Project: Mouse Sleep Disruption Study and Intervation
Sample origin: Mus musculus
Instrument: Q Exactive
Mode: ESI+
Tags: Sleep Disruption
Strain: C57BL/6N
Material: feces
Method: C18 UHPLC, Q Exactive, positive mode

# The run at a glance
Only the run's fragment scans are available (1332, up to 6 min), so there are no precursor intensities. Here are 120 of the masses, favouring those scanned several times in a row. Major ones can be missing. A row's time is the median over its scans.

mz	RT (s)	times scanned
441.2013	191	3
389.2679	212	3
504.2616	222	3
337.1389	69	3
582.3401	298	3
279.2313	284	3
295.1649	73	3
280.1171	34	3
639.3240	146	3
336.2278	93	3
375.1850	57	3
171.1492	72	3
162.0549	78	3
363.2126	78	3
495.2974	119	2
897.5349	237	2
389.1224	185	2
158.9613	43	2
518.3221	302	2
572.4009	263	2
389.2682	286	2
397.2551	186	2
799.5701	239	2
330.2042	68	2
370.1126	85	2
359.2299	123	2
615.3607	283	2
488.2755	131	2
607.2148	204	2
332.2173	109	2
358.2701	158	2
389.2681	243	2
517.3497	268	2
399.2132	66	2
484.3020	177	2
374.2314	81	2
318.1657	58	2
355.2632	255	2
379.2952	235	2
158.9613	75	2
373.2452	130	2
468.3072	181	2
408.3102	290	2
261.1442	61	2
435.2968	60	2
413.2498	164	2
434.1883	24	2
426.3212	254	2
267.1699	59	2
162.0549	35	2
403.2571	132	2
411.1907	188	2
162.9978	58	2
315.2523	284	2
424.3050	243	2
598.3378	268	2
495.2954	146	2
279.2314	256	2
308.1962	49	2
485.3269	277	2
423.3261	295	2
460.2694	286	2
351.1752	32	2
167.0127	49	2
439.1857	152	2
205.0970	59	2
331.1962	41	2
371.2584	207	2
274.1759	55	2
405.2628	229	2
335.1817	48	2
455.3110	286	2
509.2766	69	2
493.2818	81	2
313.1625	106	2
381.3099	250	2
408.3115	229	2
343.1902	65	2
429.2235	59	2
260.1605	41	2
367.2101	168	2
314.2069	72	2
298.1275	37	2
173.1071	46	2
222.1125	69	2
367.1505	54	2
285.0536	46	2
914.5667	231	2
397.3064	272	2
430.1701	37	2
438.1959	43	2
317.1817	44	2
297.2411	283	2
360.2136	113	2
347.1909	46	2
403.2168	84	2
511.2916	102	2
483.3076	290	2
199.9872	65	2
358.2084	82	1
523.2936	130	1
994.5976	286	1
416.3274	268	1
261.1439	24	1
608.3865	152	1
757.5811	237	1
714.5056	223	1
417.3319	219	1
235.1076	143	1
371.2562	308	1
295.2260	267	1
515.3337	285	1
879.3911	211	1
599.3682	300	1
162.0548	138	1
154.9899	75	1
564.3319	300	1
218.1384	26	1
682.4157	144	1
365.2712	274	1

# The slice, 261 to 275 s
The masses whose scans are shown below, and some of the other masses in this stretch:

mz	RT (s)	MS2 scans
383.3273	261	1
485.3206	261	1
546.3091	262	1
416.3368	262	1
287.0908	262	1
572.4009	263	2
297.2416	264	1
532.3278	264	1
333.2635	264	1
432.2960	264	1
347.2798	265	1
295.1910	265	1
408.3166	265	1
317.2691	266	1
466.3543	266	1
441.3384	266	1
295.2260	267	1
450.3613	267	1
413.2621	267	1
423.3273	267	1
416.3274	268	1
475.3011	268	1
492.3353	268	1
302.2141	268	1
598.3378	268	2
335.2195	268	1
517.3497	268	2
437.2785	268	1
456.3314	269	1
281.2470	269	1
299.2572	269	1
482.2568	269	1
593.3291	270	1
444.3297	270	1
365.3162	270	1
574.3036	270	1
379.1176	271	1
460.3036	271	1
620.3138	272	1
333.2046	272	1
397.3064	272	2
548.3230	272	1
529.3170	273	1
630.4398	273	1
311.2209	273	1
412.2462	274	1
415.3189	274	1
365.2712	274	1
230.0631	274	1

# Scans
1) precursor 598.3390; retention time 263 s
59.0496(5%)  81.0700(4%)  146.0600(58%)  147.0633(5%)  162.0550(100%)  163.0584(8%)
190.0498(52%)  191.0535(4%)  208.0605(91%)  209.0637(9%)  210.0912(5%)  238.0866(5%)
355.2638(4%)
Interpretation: Ranked ion formulas (unconfirmed): C31H52NO8S+ 0.17.

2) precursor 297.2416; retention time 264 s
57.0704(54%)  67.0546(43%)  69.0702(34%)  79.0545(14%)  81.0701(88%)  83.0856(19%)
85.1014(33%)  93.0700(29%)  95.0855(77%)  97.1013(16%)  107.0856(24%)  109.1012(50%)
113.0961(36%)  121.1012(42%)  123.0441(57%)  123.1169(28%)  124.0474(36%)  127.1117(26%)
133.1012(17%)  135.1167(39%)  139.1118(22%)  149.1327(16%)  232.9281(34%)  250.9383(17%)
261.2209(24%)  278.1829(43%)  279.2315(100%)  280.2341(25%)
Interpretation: A weak lead: FA 18:2;O, C18H32O3, [M+H]+.
Peaks:
- m/z 57.0704 C4H9+
- m/z 67.0546 C5H7+
- m/z 69.0702 C5H9+
- m/z 79.0545 C6H7+
- m/z 81.0701 C6H9+
- m/z 83.0856 C6H11+
- m/z 85.1014 C6H13+
- m/z 93.0700 C7H9+
- m/z 95.0855 C7H11+
- m/z 97.1013 C7H13+
- m/z 107.0856 C8H11+ (C10H22O3 lost)
- m/z 109.1012 C8H13+ (C10H20O3 lost)
- m/z 113.0961 C7H13O+ (C11H20O2 lost)
- m/z 121.1012 C9H13+ (C9H20O3 lost)
- m/z 123.0441 C7H7O2+
- m/z 123.1169 C9H15+ (C9H18O3 lost)
- m/z 127.1117 C8H15O+ (C10H18O2 lost)
- m/z 133.1012 C10H13+
- m/z 135.1167 C10H15+ (C8H18O3 lost)
- m/z 139.1118 C9H15O+ (C9H18O2 lost)
- m/z 149.1327 C11H17+ (C7H16O3 lost)
- m/z 261.2209 C18H29O+ (2 H2O lost)
- m/z 279.2315 C18H31O2+ (H2O lost)

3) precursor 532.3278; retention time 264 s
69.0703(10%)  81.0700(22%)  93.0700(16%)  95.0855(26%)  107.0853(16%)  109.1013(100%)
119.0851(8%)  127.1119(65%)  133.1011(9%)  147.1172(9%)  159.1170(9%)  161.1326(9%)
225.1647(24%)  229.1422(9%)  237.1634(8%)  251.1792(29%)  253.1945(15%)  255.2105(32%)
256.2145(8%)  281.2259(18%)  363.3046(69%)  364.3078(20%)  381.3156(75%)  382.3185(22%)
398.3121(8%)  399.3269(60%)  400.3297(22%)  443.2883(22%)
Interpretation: Best ion formula, uncertain: C27H50NO7S+.
Peaks:
- m/z 69.0703 C5H9+
- m/z 81.0700 C6H9+
- m/z 93.0700 C7H9+
- m/z 95.0855 C7H11+
- m/z 107.0853 C8H11+
- m/z 109.1013 C8H13+
- m/z 119.0851 C9H11+
- m/z 127.1119 C8H15O+
- m/z 133.1011 C10H13+
- m/z 147.1172 C11H15+
- m/z 159.1170 C12H15+
- m/z 161.1326 C12H17+
- m/z 225.1647 C17H21+
- m/z 229.1422 C12H21O4+
- m/z 237.1634 C18H21+
- m/z 251.1792 C19H23+
- m/z 253.1945 C19H25+
- m/z 255.2105 C19H27+
- m/z 281.2259 C21H29+
- m/z 399.3269 C24H47O2S+ (C3H3NO5 lost)
- m/z 443.2883 C23H41NO7+•

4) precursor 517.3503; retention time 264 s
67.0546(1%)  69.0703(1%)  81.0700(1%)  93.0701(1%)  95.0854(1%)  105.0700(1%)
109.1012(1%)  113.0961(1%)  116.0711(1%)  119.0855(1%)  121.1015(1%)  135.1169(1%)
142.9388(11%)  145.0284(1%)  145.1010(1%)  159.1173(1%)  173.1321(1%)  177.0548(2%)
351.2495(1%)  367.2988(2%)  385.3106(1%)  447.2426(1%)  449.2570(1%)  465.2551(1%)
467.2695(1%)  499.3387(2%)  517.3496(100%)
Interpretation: Best ion formula, uncertain: C29H50NaO6+.

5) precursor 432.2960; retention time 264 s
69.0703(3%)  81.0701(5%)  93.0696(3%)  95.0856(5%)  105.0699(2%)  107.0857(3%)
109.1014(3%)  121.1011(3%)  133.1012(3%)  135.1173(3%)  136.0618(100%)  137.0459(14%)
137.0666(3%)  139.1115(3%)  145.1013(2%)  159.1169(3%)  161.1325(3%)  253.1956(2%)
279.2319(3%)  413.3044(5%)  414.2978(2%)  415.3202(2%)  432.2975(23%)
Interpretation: C23H38N5O3+; most likely C23H37N5O3 as [M+H]+. No structure assigned.
Peaks:
- m/z 81.0701 C6H9+
- m/z 95.0856 C7H11+
- m/z 136.0618 C5H6N5+
- m/z 137.0459 C5H5N4O+
- m/z 432.2975 C23H38N5O3+ precursor
Chance of each structure for C23H37N5O3 [M+H]+:
- 10-(6-aminopurin-9-yl)-8-oxooctadecanoic acid, CCCCCCCCC(CC(=O)CCCCCCC(=O)O)n1cnc2c(N)ncnc21 0.06
- O=C(O)CCCCCCCCCCCCCCCCC(=O)Nc1ncnc2nc[nH]c12 (in silico) 0.06
- 9-(6-aminopurin-9-yl)-8-oxooctadecanoic acid, CCCCCCCCCC(C(=O)CCCCCCC(=O)O)n1cnc2c(N)ncnc21 0.03
- something else 0.85

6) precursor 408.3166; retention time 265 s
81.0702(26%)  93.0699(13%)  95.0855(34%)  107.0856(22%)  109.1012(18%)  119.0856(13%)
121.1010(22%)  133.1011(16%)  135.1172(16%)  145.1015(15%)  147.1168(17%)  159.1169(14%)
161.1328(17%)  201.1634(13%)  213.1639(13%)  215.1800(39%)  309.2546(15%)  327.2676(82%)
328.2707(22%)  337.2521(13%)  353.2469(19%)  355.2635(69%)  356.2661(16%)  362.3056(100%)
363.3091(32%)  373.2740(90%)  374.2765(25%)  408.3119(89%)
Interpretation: Small ions: 161.1328 C12H17+, 159.1169 C12H15+, 147.1168 C11H15+, 145.1015 C11H13+, 135.1172 C10H15+, 133.1011 C10H13+, 121.1010 C9H13+, 119.0856 C9H11+, 109.1012 C8H13+, 107.0856 C8H11+, 95.0855 C7H11+, 93.0699 C7H9+, 81.0702 C6H9+.

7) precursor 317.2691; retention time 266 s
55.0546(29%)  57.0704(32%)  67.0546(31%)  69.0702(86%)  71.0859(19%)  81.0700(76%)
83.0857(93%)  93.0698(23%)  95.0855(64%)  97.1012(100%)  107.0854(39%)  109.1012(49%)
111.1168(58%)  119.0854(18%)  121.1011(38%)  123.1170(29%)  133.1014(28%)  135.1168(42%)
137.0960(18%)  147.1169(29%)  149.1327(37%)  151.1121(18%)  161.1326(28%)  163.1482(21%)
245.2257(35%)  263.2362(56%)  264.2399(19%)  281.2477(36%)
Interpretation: [M+H]+ of C18H36O4; probably 9,10-Dihydroxystearic acid, CCCCCCCCC(O)C(O)CCCCCCCC(=O)O or a near isomer. Likely class: Fatty Acyls.
Peaks:
- m/z 55.0546 C4H7+
- m/z 57.0704 C4H9+
- m/z 67.0546 C5H7+
- m/z 69.0702 C5H9+
- m/z 71.0859 C5H11+
- m/z 81.0700 C6H9+
- m/z 83.0857 C6H11+
- m/z 93.0698 C7H9+
- m/z 95.0855 C7H11+
- m/z 97.1012 C7H13+
- m/z 107.0854 C8H11+
- m/z 109.1012 C8H13+
- m/z 111.1168 C8H15+
- m/z 119.0854 C9H11+
- m/z 121.1011 C9H13+
- m/z 123.1170 C9H15+
- m/z 133.1014 C10H13+
- m/z 135.1168 C10H15+
- m/z 137.0960 C9H13O+
- m/z 147.1169 C11H15+
- m/z 149.1327 C11H17+
- m/z 151.1121 C10H15O+
- m/z 161.1326 C12H17+
- m/z 163.1482 C12H19+
- m/z 245.2257 C18H29+
- m/z 263.2362 C18H31O+ (3 H2O lost)
- m/z 281.2477 C18H33O2+ (2 H2O lost)

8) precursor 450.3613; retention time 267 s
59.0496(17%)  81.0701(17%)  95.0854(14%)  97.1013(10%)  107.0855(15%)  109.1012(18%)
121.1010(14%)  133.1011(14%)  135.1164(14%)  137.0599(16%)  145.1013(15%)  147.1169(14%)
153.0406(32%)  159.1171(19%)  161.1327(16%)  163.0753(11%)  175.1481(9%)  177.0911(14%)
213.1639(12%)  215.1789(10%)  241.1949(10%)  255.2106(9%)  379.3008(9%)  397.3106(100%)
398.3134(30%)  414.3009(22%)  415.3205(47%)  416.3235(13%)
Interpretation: Small ions: 161.1327 C12H17+, 159.1171 C12H15+, 147.1169 C11H15+, 145.1013 C11H13+, 135.1164 C10H15+, 133.1011 C10H13+, 121.1010 C9H13+, 109.1012 C8H13+, 107.0855 C8H11+, 97.1013 C7H13+, 95.0854 C7H11+, 81.0701 C6H9+, 59.0496 C3H7O+.

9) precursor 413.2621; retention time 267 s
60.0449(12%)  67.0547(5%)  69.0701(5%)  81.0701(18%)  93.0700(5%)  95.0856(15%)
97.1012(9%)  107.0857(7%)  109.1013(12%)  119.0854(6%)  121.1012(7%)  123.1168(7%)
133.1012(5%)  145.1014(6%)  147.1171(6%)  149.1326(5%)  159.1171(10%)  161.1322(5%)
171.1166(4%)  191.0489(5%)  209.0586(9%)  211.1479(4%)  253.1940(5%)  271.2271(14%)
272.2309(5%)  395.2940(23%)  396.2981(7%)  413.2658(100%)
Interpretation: Small ions: 171.1166 C13H15+, 161.1322 C12H17+, 159.1171 C12H15+, 149.1326 C11H17+, 147.1171 C11H15+, 145.1014 C11H13+, 133.1012 C10H13+, 123.1168 C9H15+, 121.1012 C9H13+, 119.0854 C9H11+, 109.1013 C8H13+, 107.0857 C8H11+, 97.1012 C7H13+, 95.0856 C7H11+, 93.0700 C7H9+, 81.0701 C6H9+, 69.0701 C5H9+, 67.0547 C5H7+, 60.0449 C2H6NO+.

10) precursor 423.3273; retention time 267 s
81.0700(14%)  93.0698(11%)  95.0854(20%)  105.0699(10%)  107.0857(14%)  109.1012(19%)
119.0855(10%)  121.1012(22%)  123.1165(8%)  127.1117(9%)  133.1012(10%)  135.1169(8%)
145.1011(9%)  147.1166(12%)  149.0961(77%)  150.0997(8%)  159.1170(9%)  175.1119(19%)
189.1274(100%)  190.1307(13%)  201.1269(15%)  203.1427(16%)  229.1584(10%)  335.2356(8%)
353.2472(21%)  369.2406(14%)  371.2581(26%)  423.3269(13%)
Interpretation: Best ion formula, uncertain: C29H43O2+.
Peaks:
- m/z 81.0700 C6H9+
- m/z 93.0698 C7H9+
- m/z 95.0854 C7H11+
- m/z 105.0699 C8H9+
- m/z 107.0857 C8H11+
- m/z 109.1012 C8H13+
- m/z 119.0855 C9H11+
- m/z 121.1012 C9H13+
- m/z 123.1165 C9H15+
- m/z 127.1117 C8H15O+
- m/z 133.1012 C10H13+
- m/z 135.1169 C10H15+
- m/z 145.1011 C11H13+
- m/z 147.1166 C11H15+
- m/z 149.0961 C10H13O+
- m/z 159.1170 C12H15+
- m/z 175.1119 C12H15O+
- m/z 189.1274 C13H17O+
- m/z 201.1269 C14H17O+
- m/z 203.1427 C14H19O+
- m/z 229.1584 C16H21O+ (C13H22O lost)
- m/z 335.2356 C24H31O+ (C5H12O lost)
- m/z 353.2472 C24H33O2+ (C5H10 lost)
- m/z 423.3269 C29H43O2+ precursor

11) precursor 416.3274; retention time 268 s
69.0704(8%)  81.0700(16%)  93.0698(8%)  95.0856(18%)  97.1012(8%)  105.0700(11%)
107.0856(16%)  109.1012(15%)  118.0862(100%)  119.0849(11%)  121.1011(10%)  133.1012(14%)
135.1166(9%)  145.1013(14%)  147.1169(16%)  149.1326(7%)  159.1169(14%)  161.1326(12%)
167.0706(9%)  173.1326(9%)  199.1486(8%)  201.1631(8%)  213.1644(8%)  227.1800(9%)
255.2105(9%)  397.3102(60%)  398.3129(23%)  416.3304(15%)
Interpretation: Ranked ion formulas (unconfirmed): C25H42N3O2+ 0.79. The first would be C25H41N3O2 as [M+H]+. Under C25H42N3O2+: fragments: 255.2105 C19H27+, 227.1800 C17H23+, 213.1644 C16H21+, 201.1631 C15H21+, 199.1486 C15H19+, 173.1326 C13H17+, 161.1326 C12H17+, 159.1169 C12H15+, 149.1326 C11H17+, 147.1169 C11H15+, 145.1013 C11H13+, 135.1166 C10H15+, 133.1012 C10H13+, 121.1011 C9H13+, 119.0849 C9H11+, 118.0862 C5H12NO2+, 109.1012 C8H13+, 107.0856 C8H11+, 105.0700 C8H9+, 97.1012 C7H13+, 95.0856 C7H11+, 93.0698 C7H9+, 81.0700 C6H9+, 69.0704 C5H9+.

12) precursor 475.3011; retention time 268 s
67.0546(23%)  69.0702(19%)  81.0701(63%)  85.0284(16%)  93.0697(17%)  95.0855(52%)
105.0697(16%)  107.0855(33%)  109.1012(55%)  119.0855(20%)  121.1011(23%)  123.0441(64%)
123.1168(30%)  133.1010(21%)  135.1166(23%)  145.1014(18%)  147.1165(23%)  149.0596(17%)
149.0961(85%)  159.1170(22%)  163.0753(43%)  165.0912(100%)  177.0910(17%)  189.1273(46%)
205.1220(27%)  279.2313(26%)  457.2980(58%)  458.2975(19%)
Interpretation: Small ions: 159.1170 C12H15+, 147.1165 C11H15+, 145.1014 C11H13+, 135.1166 C10H15+, 133.1010 C10H13+, 123.1168 C9H15+, 121.1011 C9H13+, 119.0855 C9H11+, 109.1012 C8H13+, 107.0855 C8H11+, 105.0697 C8H9+, 95.0855 C7H11+, 93.0697 C7H9+, 85.0284 C4H5O2+, 81.0701 C6H9+, 69.0702 C5H9+, 67.0546 C5H7+.

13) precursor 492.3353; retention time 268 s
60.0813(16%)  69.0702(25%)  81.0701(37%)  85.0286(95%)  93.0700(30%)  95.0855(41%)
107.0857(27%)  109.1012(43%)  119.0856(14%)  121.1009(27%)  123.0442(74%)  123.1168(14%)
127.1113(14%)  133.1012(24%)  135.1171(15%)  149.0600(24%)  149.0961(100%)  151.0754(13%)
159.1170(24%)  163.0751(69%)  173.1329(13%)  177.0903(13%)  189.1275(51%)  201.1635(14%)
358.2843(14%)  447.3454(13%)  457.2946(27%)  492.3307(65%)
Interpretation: Small ions: 173.1329 C13H17+, 159.1170 C12H15+, 135.1171 C10H15+, 133.1012 C10H13+, 123.1168 C9H15+, 121.1009 C9H13+, 119.0856 C9H11+, 109.1012 C8H13+, 107.0857 C8H11+, 95.0855 C7H11+, 93.0700 C7H9+, 85.0286 C4H5O2+, 81.0701 C6H9+, 69.0702 C5H9+, 60.0813 C3H10N+. Often a marker: 85.0286 (the acylcarnitine marker); isomers are possible. Ranked ion formulas (unconfirmed): C25H50NO6S+ 0.37.

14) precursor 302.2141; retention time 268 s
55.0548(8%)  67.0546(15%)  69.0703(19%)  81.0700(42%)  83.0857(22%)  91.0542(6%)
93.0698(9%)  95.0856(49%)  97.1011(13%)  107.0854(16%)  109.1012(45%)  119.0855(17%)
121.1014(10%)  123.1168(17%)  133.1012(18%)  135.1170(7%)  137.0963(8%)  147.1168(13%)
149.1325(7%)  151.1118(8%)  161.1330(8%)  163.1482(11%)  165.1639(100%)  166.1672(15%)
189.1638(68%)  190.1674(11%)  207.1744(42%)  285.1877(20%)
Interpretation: Best ion formula, uncertain: C16H32NO2S+.
Peaks:
- m/z 55.0548 C4H7+
- m/z 67.0546 C5H7+
- m/z 69.0703 C5H9+
- m/z 81.0700 C6H9+
- m/z 83.0857 C6H11+
- m/z 91.0542 C7H7+
- m/z 93.0698 C7H9+
- m/z 95.0856 C7H11+
- m/z 97.1011 C7H13+
- m/z 107.0854 C8H11+
- m/z 109.1012 C8H13+ (C8H19NO2S lost)
- m/z 119.0855 C9H11+
- m/z 121.1014 C9H13+
- m/z 123.1168 C9H15+ (C7H17NO2S lost)
- m/z 133.1012 C10H13+
- m/z 135.1170 C10H15+
- m/z 137.0963 C9H13O+
- m/z 147.1168 C11H15+
- m/z 149.1325 C11H17+
- m/z 151.1118 C10H15O+
- m/z 161.1330 C12H17+
- m/z 163.1482 C12H19+
- m/z 165.1639 C12H21+ (C4H11NO2S lost)
- m/z 189.1638 C14H21+
- m/z 207.1744 C14H23O+
- m/z 285.1877 C16H29O2S+ (NH3 lost)

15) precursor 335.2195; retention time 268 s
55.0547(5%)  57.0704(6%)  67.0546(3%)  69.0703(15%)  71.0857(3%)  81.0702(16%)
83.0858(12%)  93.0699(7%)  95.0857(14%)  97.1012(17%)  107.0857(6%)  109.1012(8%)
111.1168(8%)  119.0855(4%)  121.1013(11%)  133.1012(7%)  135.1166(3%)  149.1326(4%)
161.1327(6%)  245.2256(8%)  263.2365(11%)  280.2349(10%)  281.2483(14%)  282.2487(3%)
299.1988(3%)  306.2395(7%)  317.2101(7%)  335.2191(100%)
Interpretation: C18H32NaO4+; most likely C18H32O4 as [M+Na]+. No structure assigned.
Peaks:
- m/z 55.0547 C4H7+
- m/z 57.0704 C4H9+
- m/z 67.0546 C5H7+
- m/z 69.0703 C5H9+
- m/z 71.0857 C5H11+
- m/z 81.0702 C6H9+
- m/z 83.0858 C6H11+
- m/z 93.0699 C7H9+
- m/z 95.0857 C7H11+
- m/z 97.1012 C7H13+
- m/z 107.0857 C8H11+
- m/z 109.1012 C8H13+
- m/z 111.1168 C8H15+
- m/z 119.0855 C9H11+
- m/z 121.1013 C9H13+
- m/z 133.1012 C10H13+
- m/z 135.1166 C10H15+
- m/z 149.1326 C11H17+ (C7H15NaO4 lost)
- m/z 161.1327 C12H17+
- m/z 317.2101 C18H30NaO3+ (H2O lost)
- m/z 335.2191 C18H32NaO4+ precursor

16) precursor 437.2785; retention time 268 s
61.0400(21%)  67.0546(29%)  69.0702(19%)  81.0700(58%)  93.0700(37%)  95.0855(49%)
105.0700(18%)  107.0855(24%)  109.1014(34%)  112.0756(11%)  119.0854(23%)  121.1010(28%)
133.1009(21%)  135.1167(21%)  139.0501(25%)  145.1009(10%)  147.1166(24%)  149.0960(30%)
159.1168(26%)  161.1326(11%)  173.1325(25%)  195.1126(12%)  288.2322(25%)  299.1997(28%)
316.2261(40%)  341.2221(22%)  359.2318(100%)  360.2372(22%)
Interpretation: Losses from the precursor: C6H6 to 359.2318. Small ions: 173.1325 C13H17+, 161.1326 C12H17+, 159.1168 C12H15+, 147.1166 C11H15+, 145.1009 C11H13+, 139.0501 C6H7N2O2+, 135.1167 C10H15+, 133.1009 C10H13+, 121.1010 C9H13+, 119.0854 C9H11+, 109.1014 C8H13+, 107.0855 C8H11+, 105.0700 C8H9+, 95.0855 C7H11+, 93.0700 C7H9+, 81.0700 C6H9+, 69.0702 C5H9+, 67.0546 C5H7+. Ranked ion formulas (unconfirmed): C27H37N2O3+ 0.27.

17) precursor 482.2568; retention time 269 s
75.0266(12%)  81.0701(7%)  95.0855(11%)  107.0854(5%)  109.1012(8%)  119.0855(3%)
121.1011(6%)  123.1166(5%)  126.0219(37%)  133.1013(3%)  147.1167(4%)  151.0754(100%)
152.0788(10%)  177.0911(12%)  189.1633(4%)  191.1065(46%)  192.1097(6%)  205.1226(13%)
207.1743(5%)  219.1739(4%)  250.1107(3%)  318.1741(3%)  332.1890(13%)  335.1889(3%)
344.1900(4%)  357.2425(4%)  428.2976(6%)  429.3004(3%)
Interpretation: C25H40NO6S+; most likely C25H39NO6S as [M+H]+. No structure assigned.
Peaks:
- m/z 75.0266 C3H7S+
- m/z 81.0701 C6H9+
- m/z 95.0855 C7H11+
- m/z 107.0854 C8H11+
- m/z 109.1012 C8H13+
- m/z 121.1011 C9H13+
- m/z 123.1166 C9H15+
- m/z 126.0219 C2H8NO3S+
- m/z 151.0754 C9H11O2+
- m/z 177.0911 C11H13O2+
- m/z 191.1065 C12H15O2+
- m/z 205.1226 C13H17O2+
- m/z 207.1743 C14H23O+
- m/z 332.1890 C16H30NO4S+ (C9H10O2 lost)
- m/z 357.2425 C23H33O3+ (C2H7NO3S lost)
Chance of each structure for C25H39NO6S [M+H]+:
- CC(=CCCC1(C)CCc2cc(O)c(C)c(C)c2O1)CCCC(C)C(=O)NCCS(=O)(=O)O (in silico) 0.15
- something else 0.85

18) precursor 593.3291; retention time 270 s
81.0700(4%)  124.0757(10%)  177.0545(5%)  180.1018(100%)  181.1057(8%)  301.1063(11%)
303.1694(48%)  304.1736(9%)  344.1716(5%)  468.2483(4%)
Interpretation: [M+H]+ of C33H44N4O6; best candidate, uncertain: Urobilinogen, CCC1=C(C)C(Cc2[nH]c(Cc3[nH]c(CC4NC(=O)C(C)=C4CC)c(C)c3CCC(=O)O)c(CCC(=O)O)c2C)NC1=O. Likely class: Tetrapyrroles and derivatives.
Peaks:
- m/z 81.0700 C6H9+
- m/z 124.0757 C7H10NO+
- m/z 177.0545 C10H9O3+
- m/z 180.1018 C10H14NO2+
- m/z 303.1694 C17H23N2O3+
- m/z 468.2483 C26H34N3O5+ (C7H11NO lost)
Chance of each structure for C33H44N4O6 [M+H]+:
- Urobilinogen, CCC1=C(C)C(Cc2[nH]c(Cc3[nH]c(CC4NC(=O)C(C)=C4CC)c(C)c3CCC(=O)O)c(CCC(=O)O)c2C)NC1=O 0.68
- CCC1=C(C)C(Cc2[nH]c(Cc3[nH]c(CC4NC(=O)C(CC)=C4C)c(C)c3CCC(=O)O)c(CCC(=O)O)c2C)NC1=O 0.06
- something else 0.26

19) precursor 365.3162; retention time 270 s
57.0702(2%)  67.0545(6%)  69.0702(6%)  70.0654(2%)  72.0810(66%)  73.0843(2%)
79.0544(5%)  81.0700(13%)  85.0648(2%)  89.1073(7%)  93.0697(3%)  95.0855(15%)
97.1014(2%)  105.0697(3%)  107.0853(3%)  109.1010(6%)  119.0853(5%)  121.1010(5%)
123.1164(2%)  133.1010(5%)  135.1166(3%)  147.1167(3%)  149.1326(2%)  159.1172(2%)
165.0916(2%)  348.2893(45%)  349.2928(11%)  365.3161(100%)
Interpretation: A weak lead: FA 18:3;O amide of putrescine, C22H40N2O2, [M+H]+.
Peaks:
- m/z 67.0545 C5H7+
- m/z 69.0702 C5H9+
- m/z 72.0810 C4H10N+
- m/z 79.0544 C6H7+
- m/z 81.0700 C6H9+
- m/z 89.1073 C4H13N2+
- m/z 93.0697 C7H9+
- m/z 95.0855 C7H11+
- m/z 109.1010 C8H13+
- m/z 119.0853 C9H11+
- m/z 121.1010 C9H13+
- m/z 133.1010 C10H13+
- m/z 147.1167 C11H15+
- m/z 348.2893 C22H38NO2+ (NH3 lost)
- m/z 365.3161 C22H41N2O2+ precursor

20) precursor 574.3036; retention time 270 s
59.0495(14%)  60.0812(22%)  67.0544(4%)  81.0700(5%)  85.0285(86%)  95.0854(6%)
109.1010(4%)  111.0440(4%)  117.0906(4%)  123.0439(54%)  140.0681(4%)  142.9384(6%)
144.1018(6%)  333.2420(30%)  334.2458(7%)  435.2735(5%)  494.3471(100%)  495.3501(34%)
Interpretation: C28H48NO9S+; most likely C28H47NO9S as [M+H]+. No structure assigned.
Peaks:
- m/z 59.0495 C3H7O+
- m/z 60.0812 C3H10N+
- m/z 81.0700 C6H9+
- m/z 85.0285 C4H5O2+
- m/z 95.0854 C7H11+
- m/z 117.0906 C6H13O2+
- m/z 123.0439 C7H7O2+
- m/z 144.1018 C7H14NO2+
- m/z 333.2420 C21H33O3+
- m/z 435.2735 C25H39O6+ (C3H9NO3S lost)
- m/z 494.3471 C28H48NO6+ (SO3 lost)
Chance of each structure for C28H47NO9S [M+H]+:
- C[N+](C)(C)CC(CC(=O)[O-])OC(=O)CCCCCCCCCCCCCCc1cc(O)cc(OS(=O)(=O)O)c1 (in silico) 0.22
- something else 0.78

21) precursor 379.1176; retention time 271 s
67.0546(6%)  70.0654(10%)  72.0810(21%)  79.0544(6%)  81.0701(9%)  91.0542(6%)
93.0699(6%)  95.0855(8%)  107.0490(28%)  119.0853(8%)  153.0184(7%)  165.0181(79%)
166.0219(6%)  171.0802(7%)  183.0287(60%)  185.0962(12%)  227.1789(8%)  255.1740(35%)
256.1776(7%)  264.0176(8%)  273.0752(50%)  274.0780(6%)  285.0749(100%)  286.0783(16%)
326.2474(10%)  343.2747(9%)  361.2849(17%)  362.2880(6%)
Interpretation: Small ions: 119.0853 C9H11+, 95.0855 C7H11+, 93.0699 C7H9+, 91.0542 C7H7+, 81.0701 C6H9+, 79.0544 C6H7+, 72.0810 C4H10N+, 70.0654 C4H8N+, 67.0546 C5H7+.

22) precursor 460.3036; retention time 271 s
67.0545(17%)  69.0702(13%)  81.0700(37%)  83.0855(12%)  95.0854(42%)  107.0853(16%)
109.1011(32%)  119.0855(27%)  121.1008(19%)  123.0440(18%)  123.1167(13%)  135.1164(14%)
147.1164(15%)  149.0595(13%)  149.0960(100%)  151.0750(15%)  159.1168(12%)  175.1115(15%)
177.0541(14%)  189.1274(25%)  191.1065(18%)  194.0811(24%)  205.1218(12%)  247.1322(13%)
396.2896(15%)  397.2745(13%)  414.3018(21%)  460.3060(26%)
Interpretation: Composition C27H42NO5+; not identified further.
Peaks:
- m/z 67.0545 C5H7+
- m/z 69.0702 C5H9+
- m/z 81.0700 C6H9+
- m/z 83.0855 C6H11+
- m/z 95.0854 C7H11+
- m/z 107.0853 C8H11+
- m/z 109.1011 C8H13+
- m/z 119.0855 C9H11+
- m/z 121.1008 C9H13+
- m/z 123.0440 C7H7O2+
- m/z 123.1167 C9H15+
- m/z 135.1164 C10H15+
- m/z 147.1164 C11H15+
- m/z 149.0595 C9H9O2+
- m/z 149.0960 C10H13O+
- m/z 151.0750 C9H11O2+
- m/z 159.1168 C12H15+
- m/z 175.1115 C12H15O+
- m/z 177.0541 C10H9O3+
- m/z 189.1274 C13H17O+
- m/z 191.1065 C12H15O2+
- m/z 194.0811 C10H12NO3+
- m/z 205.1218 C13H17O2+
- m/z 247.1322 C15H19O3+
- m/z 396.2896 C26H38NO2+ (CH2O2 + H2O lost)
- m/z 397.2745 C26H37O3+ (CH5NO2 lost)
- m/z 414.3018 C26H40NO3+ (CH2O2 lost)
- m/z 460.3060 C27H42NO5+ precursor

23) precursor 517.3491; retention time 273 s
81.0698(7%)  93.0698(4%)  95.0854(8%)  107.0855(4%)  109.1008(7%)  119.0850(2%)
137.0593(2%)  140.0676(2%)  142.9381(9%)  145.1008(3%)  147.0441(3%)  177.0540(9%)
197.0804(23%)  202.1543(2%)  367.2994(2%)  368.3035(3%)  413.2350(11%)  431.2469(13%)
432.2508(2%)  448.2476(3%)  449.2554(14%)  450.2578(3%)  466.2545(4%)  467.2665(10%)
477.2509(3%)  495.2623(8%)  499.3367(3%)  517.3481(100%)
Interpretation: Best ion formula, uncertain: C31H49O6+. A better scan would help confirm this.

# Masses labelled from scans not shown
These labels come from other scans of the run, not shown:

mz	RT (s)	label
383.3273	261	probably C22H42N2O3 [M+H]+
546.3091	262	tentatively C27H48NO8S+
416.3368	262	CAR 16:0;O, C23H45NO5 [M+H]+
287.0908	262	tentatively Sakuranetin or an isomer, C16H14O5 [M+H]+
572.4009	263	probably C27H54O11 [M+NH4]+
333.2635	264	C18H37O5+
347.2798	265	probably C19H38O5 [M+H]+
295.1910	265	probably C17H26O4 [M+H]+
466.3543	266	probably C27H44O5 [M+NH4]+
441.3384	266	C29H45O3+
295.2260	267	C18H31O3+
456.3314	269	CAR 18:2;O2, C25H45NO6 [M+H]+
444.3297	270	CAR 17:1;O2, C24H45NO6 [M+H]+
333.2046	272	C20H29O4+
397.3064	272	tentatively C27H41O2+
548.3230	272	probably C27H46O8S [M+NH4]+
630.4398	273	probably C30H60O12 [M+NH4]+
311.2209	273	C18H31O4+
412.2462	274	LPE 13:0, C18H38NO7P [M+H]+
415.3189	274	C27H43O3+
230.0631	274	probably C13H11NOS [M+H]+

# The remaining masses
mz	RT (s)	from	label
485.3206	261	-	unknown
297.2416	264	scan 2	tentatively FA 18:2;O, C18H32O3 [M+H]+
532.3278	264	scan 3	tentatively C27H50NO7S+
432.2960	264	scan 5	probably C23H37N5O3 [M+H]+
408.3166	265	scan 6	unknown
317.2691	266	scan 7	likely 9,10-Dihydroxystearic acid or an isomer, C18H36O4 [M+H]+
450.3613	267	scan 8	unknown
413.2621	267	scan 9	unknown
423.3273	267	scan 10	tentatively C29H43O2+
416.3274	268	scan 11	unknown
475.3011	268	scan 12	unknown
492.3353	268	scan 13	unknown
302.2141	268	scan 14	tentatively C16H32NO2S+
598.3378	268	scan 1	unknown
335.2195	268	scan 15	probably C18H32O4 [M+Na]+
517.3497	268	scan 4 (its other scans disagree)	tentatively C29H50NaO6+
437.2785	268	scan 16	unknown
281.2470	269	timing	probably [M+H-2H2O]+ of the molecule that gives 317.2691 (likely 9,10-Dihydroxystearic acid or an isomer)
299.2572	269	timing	probably [M+H-H2O]+ of the molecule that gives 317.2691 (likely 9,10-Dihydroxystearic acid or an isomer)
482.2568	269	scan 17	probably C25H39NO6S [M+H]+
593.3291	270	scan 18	tentatively Urobilinogen, C33H44N4O6 [M+H]+
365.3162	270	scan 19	tentatively FA 18:3;O amide of putrescine, C22H40N2O2 [M+H]+
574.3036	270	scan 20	probably C28H47NO9S [M+H]+
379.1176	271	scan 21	unknown
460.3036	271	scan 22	C27H42NO5+
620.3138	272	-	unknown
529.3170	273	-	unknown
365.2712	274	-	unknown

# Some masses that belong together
- At 266 s, 3 masses probably come from one molecule, likely 9,10-Dihydroxystearic acid or an isomer (C18H36O4): 317.2691 [M+H]+, 299.2572 [M+H-H2O]+ and 281.2470 [M+H-2H2O]+.